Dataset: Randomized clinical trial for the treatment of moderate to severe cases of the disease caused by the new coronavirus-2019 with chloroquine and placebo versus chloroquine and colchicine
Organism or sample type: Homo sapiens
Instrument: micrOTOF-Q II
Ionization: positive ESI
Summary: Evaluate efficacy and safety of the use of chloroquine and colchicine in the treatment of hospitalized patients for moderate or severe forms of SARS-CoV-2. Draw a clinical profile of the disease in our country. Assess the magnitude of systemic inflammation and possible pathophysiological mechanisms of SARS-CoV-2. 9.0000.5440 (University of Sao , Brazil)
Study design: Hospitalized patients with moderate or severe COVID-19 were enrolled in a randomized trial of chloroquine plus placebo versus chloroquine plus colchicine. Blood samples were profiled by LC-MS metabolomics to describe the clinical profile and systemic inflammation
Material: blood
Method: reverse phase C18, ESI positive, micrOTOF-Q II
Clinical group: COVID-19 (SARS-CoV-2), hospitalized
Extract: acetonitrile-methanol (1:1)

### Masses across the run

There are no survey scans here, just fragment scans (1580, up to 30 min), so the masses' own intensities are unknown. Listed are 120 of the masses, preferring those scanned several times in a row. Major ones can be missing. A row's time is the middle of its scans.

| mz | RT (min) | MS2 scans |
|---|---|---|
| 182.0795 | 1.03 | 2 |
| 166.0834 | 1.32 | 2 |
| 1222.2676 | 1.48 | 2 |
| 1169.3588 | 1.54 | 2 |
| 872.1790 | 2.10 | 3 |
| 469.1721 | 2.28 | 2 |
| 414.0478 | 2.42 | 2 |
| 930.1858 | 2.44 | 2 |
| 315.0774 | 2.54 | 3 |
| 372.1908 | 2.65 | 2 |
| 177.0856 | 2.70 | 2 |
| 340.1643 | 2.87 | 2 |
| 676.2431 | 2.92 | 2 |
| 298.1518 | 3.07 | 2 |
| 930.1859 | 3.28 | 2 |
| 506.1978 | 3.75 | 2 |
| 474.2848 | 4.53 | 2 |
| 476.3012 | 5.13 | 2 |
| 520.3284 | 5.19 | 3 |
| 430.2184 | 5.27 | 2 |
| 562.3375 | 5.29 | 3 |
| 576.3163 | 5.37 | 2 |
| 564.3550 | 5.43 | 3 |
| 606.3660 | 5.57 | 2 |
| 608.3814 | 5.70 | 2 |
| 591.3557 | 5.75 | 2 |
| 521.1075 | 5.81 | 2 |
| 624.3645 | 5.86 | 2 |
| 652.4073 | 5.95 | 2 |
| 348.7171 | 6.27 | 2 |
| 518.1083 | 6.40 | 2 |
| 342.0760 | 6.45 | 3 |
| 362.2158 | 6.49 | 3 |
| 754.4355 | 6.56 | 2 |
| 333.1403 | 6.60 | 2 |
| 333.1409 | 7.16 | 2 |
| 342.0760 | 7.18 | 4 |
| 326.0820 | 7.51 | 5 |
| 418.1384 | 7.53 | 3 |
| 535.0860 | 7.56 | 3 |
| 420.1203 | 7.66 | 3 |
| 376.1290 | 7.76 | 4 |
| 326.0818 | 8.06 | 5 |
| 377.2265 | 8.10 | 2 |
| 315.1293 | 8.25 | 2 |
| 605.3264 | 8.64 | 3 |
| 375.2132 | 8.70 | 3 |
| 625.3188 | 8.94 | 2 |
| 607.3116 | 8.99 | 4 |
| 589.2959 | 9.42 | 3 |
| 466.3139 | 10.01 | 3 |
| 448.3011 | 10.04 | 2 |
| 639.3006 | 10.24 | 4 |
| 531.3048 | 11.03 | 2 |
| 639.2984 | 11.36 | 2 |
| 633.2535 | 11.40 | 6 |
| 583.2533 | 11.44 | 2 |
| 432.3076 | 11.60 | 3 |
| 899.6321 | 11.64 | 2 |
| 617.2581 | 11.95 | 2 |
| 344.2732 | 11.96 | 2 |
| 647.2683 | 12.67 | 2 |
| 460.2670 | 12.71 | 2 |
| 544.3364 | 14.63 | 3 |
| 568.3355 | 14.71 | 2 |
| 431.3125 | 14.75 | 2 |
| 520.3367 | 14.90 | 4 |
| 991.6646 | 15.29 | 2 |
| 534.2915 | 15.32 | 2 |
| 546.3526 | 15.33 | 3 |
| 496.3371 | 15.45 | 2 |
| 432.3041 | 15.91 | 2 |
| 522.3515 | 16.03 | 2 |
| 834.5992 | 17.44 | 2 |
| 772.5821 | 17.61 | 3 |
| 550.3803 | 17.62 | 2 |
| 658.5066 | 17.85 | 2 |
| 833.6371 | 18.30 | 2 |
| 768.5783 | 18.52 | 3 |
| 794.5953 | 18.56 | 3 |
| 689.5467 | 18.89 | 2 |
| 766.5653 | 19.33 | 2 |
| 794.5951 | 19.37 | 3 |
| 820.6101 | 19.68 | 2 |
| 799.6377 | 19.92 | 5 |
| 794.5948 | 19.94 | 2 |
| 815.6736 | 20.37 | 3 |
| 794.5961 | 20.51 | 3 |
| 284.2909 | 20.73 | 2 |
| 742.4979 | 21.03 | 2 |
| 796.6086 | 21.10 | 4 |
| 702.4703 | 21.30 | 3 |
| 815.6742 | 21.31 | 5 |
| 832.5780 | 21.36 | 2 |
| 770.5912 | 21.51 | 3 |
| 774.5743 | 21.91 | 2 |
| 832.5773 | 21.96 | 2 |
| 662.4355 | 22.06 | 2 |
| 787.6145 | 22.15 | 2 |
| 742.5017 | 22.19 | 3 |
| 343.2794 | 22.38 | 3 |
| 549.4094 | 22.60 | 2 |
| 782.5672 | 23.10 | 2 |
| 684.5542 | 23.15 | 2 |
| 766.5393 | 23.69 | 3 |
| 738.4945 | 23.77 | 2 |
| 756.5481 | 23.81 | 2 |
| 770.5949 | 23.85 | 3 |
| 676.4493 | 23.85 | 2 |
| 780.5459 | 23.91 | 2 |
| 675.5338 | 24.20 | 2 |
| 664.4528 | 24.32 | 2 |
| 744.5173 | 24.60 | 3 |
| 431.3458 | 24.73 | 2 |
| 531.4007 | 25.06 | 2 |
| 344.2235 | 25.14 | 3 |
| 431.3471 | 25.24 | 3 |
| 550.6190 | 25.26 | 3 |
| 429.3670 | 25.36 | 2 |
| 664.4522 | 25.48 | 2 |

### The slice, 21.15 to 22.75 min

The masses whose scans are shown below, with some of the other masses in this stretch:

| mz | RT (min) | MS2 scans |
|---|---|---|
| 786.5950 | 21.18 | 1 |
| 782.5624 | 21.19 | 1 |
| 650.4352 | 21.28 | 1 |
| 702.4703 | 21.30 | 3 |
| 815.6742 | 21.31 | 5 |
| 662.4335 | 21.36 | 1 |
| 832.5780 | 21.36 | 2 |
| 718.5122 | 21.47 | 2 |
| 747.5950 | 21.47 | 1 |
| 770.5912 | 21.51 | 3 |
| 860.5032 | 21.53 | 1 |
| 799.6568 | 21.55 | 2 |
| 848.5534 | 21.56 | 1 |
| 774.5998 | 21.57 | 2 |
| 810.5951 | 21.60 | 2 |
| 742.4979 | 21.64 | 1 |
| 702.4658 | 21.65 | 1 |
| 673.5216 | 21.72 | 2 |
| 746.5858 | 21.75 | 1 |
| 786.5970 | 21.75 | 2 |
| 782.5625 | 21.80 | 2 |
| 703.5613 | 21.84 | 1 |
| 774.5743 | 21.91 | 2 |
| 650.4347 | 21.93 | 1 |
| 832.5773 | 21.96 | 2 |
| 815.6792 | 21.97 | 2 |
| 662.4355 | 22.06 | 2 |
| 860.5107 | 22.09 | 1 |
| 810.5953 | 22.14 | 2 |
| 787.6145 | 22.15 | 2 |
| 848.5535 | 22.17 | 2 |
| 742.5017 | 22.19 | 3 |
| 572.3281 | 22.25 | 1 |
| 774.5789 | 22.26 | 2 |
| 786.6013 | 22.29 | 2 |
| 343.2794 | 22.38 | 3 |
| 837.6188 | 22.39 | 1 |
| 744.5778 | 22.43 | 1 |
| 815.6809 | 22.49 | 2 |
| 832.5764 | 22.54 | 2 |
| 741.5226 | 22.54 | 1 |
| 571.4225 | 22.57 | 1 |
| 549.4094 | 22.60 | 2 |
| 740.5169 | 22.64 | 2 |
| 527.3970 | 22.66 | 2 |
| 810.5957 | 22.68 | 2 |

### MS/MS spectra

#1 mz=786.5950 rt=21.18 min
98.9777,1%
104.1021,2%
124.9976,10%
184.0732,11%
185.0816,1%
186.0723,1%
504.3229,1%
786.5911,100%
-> [M+H]+ of PC 36:2, C44H84NO8P (rule-based lipid annotation).
Assigned peaks:
  786.5911: C44H85NO8P+ precursor
  185.0816: C9H13O4+

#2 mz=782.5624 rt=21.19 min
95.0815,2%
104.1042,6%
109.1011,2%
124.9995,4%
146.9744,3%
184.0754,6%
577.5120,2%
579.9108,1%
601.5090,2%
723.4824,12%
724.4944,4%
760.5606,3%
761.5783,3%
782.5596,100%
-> Ion formula probably C42H82NNaO8P+.

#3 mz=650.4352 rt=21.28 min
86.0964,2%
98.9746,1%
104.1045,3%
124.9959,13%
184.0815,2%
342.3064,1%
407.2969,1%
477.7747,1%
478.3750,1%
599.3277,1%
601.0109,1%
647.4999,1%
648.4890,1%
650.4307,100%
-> A weak lead: PC 25:1;O, C33H64NO9P, [M+H]+.
Assigned peaks:
  650.4307: C33H65NO9P+ precursor
  184.0815: C5H14NO6+
  86.0964: C5H12N+

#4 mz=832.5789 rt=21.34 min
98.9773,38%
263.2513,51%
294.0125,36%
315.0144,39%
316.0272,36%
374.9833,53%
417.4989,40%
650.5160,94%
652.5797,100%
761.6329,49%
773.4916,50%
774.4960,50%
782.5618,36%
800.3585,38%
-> Ion formula probably C48H83NO8P+. A better scan would help confirm this.

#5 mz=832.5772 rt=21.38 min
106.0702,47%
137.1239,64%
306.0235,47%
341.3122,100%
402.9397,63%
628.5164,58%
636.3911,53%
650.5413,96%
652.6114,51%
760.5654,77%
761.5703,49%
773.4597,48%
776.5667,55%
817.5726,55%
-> Ion formula probably C48H83NO8P+. A better scan would help confirm this.

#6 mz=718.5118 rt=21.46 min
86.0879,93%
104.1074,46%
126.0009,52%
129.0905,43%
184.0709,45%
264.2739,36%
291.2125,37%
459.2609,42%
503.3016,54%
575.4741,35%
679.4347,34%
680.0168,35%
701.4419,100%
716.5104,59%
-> Small ions: 104.1074 C5H14NO+. No formula scored well. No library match.

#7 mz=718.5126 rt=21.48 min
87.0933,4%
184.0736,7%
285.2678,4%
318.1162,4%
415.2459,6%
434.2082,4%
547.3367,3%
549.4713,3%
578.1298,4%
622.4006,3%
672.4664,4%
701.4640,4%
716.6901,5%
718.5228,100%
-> Precursor loses C2H6O to 672.4664. No formula scored well. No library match.

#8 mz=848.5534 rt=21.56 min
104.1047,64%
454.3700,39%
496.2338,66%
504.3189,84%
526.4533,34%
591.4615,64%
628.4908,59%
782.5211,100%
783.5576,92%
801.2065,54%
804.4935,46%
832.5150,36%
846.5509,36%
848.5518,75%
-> The ion is C46H84KNO8P+. Another ion of the same compound would help confirm this.

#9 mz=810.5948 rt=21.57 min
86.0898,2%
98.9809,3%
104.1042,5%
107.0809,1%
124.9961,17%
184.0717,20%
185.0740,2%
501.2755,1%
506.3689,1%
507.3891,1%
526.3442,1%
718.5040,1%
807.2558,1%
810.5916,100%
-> [M+H]+ of PC 38:4, C46H84NO8P (rule-based lipid annotation). Only the total of carbons and double bonds is known.
Assigned peaks:
  810.5916: C46H85NO8P+ precursor
  184.0717: C5H15NO4P+

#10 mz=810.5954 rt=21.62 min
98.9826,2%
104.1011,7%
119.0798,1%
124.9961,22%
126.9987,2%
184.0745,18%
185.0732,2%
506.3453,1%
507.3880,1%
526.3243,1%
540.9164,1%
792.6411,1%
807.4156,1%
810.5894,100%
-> [M+H]+ of PC 38:4, C46H84NO8P (rule-based lipid annotation).
Assigned peaks:
  810.5894: C46H85NO8P+ precursor
  526.3243: C28H49NO6P+
  98.9826: H4O4P+

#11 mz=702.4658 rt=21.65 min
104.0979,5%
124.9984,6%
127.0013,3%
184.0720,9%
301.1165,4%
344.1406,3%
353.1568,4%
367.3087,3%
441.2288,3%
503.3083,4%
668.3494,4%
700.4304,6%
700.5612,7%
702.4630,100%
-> A weak lead: PS 31:1, C37H70NO10P, [M+H-H2O]+.

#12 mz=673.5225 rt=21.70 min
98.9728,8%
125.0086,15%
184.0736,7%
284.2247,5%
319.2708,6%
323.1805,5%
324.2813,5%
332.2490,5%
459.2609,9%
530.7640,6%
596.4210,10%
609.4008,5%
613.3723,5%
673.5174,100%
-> sphingomyelin; SM 32:2;O2; C37H73N2O6P; [M+H]+.

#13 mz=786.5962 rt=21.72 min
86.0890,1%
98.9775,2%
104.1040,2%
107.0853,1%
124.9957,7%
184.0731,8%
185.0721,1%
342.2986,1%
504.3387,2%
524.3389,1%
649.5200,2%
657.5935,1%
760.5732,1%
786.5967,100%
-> PC 36:2, C44H84NO8P, [M+H]+; phosphatidylcholine by its class-specific fragments.
Assigned peaks:
  786.5967: C44H85NO8P+ precursor
  657.5935: C40H82O4P+
  504.3387: C26H51NO6P+
  342.2986: C20H40NO3+
  184.0731: C5H15NO4P+
  107.0853: C8H11+

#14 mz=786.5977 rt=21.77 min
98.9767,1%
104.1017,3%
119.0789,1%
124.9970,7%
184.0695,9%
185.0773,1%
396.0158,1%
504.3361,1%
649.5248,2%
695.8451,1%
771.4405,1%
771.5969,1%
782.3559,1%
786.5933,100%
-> The ion is C44H85NO8P+.

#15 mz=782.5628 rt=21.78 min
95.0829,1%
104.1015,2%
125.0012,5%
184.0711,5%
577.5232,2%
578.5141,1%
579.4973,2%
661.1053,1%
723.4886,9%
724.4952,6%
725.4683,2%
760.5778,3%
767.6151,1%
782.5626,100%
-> A weak lead: PC 34:1, C42H82NO8P, [M+Na]+.
Assigned peaks:
  782.5626: C42H82NNaO8P+ precursor
  723.4886: C39H73NaO8P+

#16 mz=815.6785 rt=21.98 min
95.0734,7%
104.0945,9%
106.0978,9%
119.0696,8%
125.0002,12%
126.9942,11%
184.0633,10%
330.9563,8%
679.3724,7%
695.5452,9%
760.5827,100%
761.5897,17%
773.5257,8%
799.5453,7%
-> Small ions: 119.0696 C5H11O3+, 106.0978 C3H12N3O+. No formula scored well. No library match.

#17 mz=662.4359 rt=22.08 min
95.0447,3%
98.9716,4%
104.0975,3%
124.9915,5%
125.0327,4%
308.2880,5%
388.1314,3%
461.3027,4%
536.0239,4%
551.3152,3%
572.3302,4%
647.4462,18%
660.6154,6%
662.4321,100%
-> Ion formula probably C34H65NO9P+.

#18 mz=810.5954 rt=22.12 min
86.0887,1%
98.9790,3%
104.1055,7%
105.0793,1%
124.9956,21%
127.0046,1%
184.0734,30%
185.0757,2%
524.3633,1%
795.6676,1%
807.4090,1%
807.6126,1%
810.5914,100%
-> PC 38:4, C46H84NO8P, [M+H]+; phosphatidylcholine by its class-specific fragments. Sum composition; the individual chains are not resolved.
Assigned peaks:
  810.5914: C46H85NO8P+ precursor
  104.1055: C5H14NO+

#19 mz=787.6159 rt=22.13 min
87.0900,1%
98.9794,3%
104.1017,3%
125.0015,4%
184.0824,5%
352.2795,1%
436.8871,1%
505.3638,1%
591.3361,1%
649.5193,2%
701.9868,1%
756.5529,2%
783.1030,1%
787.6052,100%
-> Small ions: 87.0900 C4H11N2+. No formula scored well. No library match.

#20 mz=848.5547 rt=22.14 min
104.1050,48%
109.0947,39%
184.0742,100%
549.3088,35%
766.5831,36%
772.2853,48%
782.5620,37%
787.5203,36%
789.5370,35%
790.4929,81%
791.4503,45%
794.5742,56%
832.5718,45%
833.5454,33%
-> Lipid PC 38:4 (C46H84NO8P, [M+K]+); chains and positions are not fixed. Another ion of the same compound would help confirm this.
Assigned peaks:
  794.5742: C45H81NO8P+
  549.3088: C29H51KO5P+

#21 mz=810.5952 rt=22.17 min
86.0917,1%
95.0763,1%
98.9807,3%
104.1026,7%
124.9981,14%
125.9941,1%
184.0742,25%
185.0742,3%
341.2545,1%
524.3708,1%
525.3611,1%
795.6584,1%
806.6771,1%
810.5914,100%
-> PC 38:4, C46H84NO8P, [M+H]+; phosphatidylcholine by its class-specific fragments.
Assigned peaks:
  810.5914: C46H85NO8P+ precursor
  124.9981: C2H6O4P+

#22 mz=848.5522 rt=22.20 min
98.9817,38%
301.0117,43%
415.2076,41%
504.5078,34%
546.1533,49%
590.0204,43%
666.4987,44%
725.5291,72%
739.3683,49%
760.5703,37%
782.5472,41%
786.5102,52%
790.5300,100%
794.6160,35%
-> The ion is C46H84KNO8P+. Another ion of the same compound would help confirm this.

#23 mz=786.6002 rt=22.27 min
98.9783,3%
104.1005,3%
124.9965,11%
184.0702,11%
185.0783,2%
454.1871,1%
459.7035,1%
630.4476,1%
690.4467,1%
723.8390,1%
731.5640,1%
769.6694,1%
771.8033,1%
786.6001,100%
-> The ion is C44H85NO8P+.

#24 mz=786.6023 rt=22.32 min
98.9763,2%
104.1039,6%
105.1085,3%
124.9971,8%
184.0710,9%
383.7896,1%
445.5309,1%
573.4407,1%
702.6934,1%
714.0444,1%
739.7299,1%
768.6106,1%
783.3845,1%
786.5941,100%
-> [M+H]+ of PC 36:2, C44H84NO8P (rule-based lipid annotation).
Assigned peaks:
  786.5941: C44H85NO8P+ precursor
  184.0710: C5H15NO4P+

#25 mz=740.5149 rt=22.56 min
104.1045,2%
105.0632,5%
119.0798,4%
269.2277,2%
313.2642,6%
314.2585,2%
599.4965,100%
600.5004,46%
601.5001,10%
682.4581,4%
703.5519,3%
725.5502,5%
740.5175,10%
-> The ion is C41H75NO8P+. Likely class: Glycerophospholipids.

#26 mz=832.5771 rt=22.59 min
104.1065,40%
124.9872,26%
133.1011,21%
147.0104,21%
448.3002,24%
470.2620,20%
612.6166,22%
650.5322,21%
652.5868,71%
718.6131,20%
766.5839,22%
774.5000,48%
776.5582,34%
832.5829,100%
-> Small ions: 133.1011 C10H13+, 104.1065 C5H14NO+. No formula scored well. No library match.

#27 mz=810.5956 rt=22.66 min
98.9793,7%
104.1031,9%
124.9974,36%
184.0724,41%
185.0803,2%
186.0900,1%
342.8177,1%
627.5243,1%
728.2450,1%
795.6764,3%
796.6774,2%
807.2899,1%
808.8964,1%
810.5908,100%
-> Fragments are those of a phosphatidylcholine. Mass fits PC 38:4, C46H84NO8P, as [M+H]+. Only the total of carbons and double bonds is known.
Assigned peaks:
  810.5908: C46H85NO8P+ precursor
  185.0803: C9H13O4+
  184.0724: C5H15NO4P+

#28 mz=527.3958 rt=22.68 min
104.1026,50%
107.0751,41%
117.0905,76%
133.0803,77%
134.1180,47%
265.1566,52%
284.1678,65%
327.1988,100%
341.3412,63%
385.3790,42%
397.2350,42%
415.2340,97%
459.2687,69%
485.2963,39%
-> Small ions: 134.1180 C6H16NO2+. No formula scored well. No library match.

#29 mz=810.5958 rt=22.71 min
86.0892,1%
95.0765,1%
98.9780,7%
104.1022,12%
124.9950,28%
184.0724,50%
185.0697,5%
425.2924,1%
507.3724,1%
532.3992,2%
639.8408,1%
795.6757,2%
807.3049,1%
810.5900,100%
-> phosphatidylcholine; PC 38:4; C46H84NO8P; [M+H]+.
Assigned peaks:
  810.5900: C46H85NO8P+ precursor
  184.0724: C5H15NO4P+

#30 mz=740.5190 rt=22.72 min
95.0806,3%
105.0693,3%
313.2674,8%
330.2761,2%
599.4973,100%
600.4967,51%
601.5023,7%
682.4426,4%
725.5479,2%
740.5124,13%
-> PE 36:4, C41H74NO8P, [M+H]+; phosphatidylethanolamine by its class-specific fragments. Only the total of carbons and double bonds is known.
Assigned peaks:
  740.5124: C41H75NO8P+ precursor
  600.4967: C38H66NO4+
  599.4973: C39H67O4+

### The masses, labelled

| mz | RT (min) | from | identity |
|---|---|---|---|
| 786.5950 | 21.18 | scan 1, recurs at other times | PC 36:2, C44H84NO8P [M+H]+ (perhaps background, or a peak's tail) |
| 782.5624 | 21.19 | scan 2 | tentatively C42H82NNaO8P+ |
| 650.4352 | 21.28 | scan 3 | tentatively PC 25:1;O, C33H64NO9P [M+H]+ |
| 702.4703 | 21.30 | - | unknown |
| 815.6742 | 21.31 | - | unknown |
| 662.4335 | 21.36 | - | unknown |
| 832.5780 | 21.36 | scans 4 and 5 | tentatively C48H83NO8P+ |
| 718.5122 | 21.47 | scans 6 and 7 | unknown |
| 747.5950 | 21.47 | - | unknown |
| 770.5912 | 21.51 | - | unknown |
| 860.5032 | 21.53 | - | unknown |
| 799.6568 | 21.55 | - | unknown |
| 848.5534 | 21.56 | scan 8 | probably C46H84KNO8P+ |
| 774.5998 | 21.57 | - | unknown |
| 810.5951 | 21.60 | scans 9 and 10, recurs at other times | PC 38:4, C46H84NO8P [M+H]+ (perhaps background, or a peak's tail) |
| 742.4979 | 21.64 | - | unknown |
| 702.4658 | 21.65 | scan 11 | tentatively PS 31:1, C37H70NO10P [M+H-H2O]+ |
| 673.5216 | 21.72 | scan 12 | SM 32:2;O2, C37H73N2O6P [M+H]+ |
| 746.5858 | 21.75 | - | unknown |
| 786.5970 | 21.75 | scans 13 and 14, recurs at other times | PC 36:2, C44H84NO8P [M+H]+ (perhaps background, or a peak's tail) |
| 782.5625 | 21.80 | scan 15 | tentatively PC 34:1, C42H82NO8P [M+Na]+ |
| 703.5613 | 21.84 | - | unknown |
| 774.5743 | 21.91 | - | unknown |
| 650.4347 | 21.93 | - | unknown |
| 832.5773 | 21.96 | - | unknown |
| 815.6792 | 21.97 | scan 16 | unknown |
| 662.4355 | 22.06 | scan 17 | tentatively C34H65NO9P+ |
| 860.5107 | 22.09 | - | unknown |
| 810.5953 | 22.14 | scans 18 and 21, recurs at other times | PC 38:4, C46H84NO8P [M+H]+ (perhaps background, or a peak's tail) |
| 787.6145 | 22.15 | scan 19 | unknown |
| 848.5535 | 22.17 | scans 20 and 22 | likely PC 38:4, C46H84NO8P [M+K]+ |
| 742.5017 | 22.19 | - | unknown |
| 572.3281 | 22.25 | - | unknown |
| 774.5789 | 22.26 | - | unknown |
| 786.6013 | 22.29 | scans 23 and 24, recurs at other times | PC 36:2, C44H84NO8P [M+H]+ (perhaps background, or a peak's tail) |
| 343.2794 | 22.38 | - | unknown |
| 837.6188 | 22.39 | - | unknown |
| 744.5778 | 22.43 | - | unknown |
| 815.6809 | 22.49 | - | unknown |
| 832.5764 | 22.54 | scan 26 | unknown |
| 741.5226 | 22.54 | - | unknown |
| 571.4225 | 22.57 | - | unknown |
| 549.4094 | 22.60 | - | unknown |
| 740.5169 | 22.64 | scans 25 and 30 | PE 36:4, C41H74NO8P [M+H]+ |
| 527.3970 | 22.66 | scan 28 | unknown |
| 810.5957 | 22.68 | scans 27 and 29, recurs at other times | PC 38:4, C46H84NO8P [M+H]+ (perhaps background, or a peak's tail) |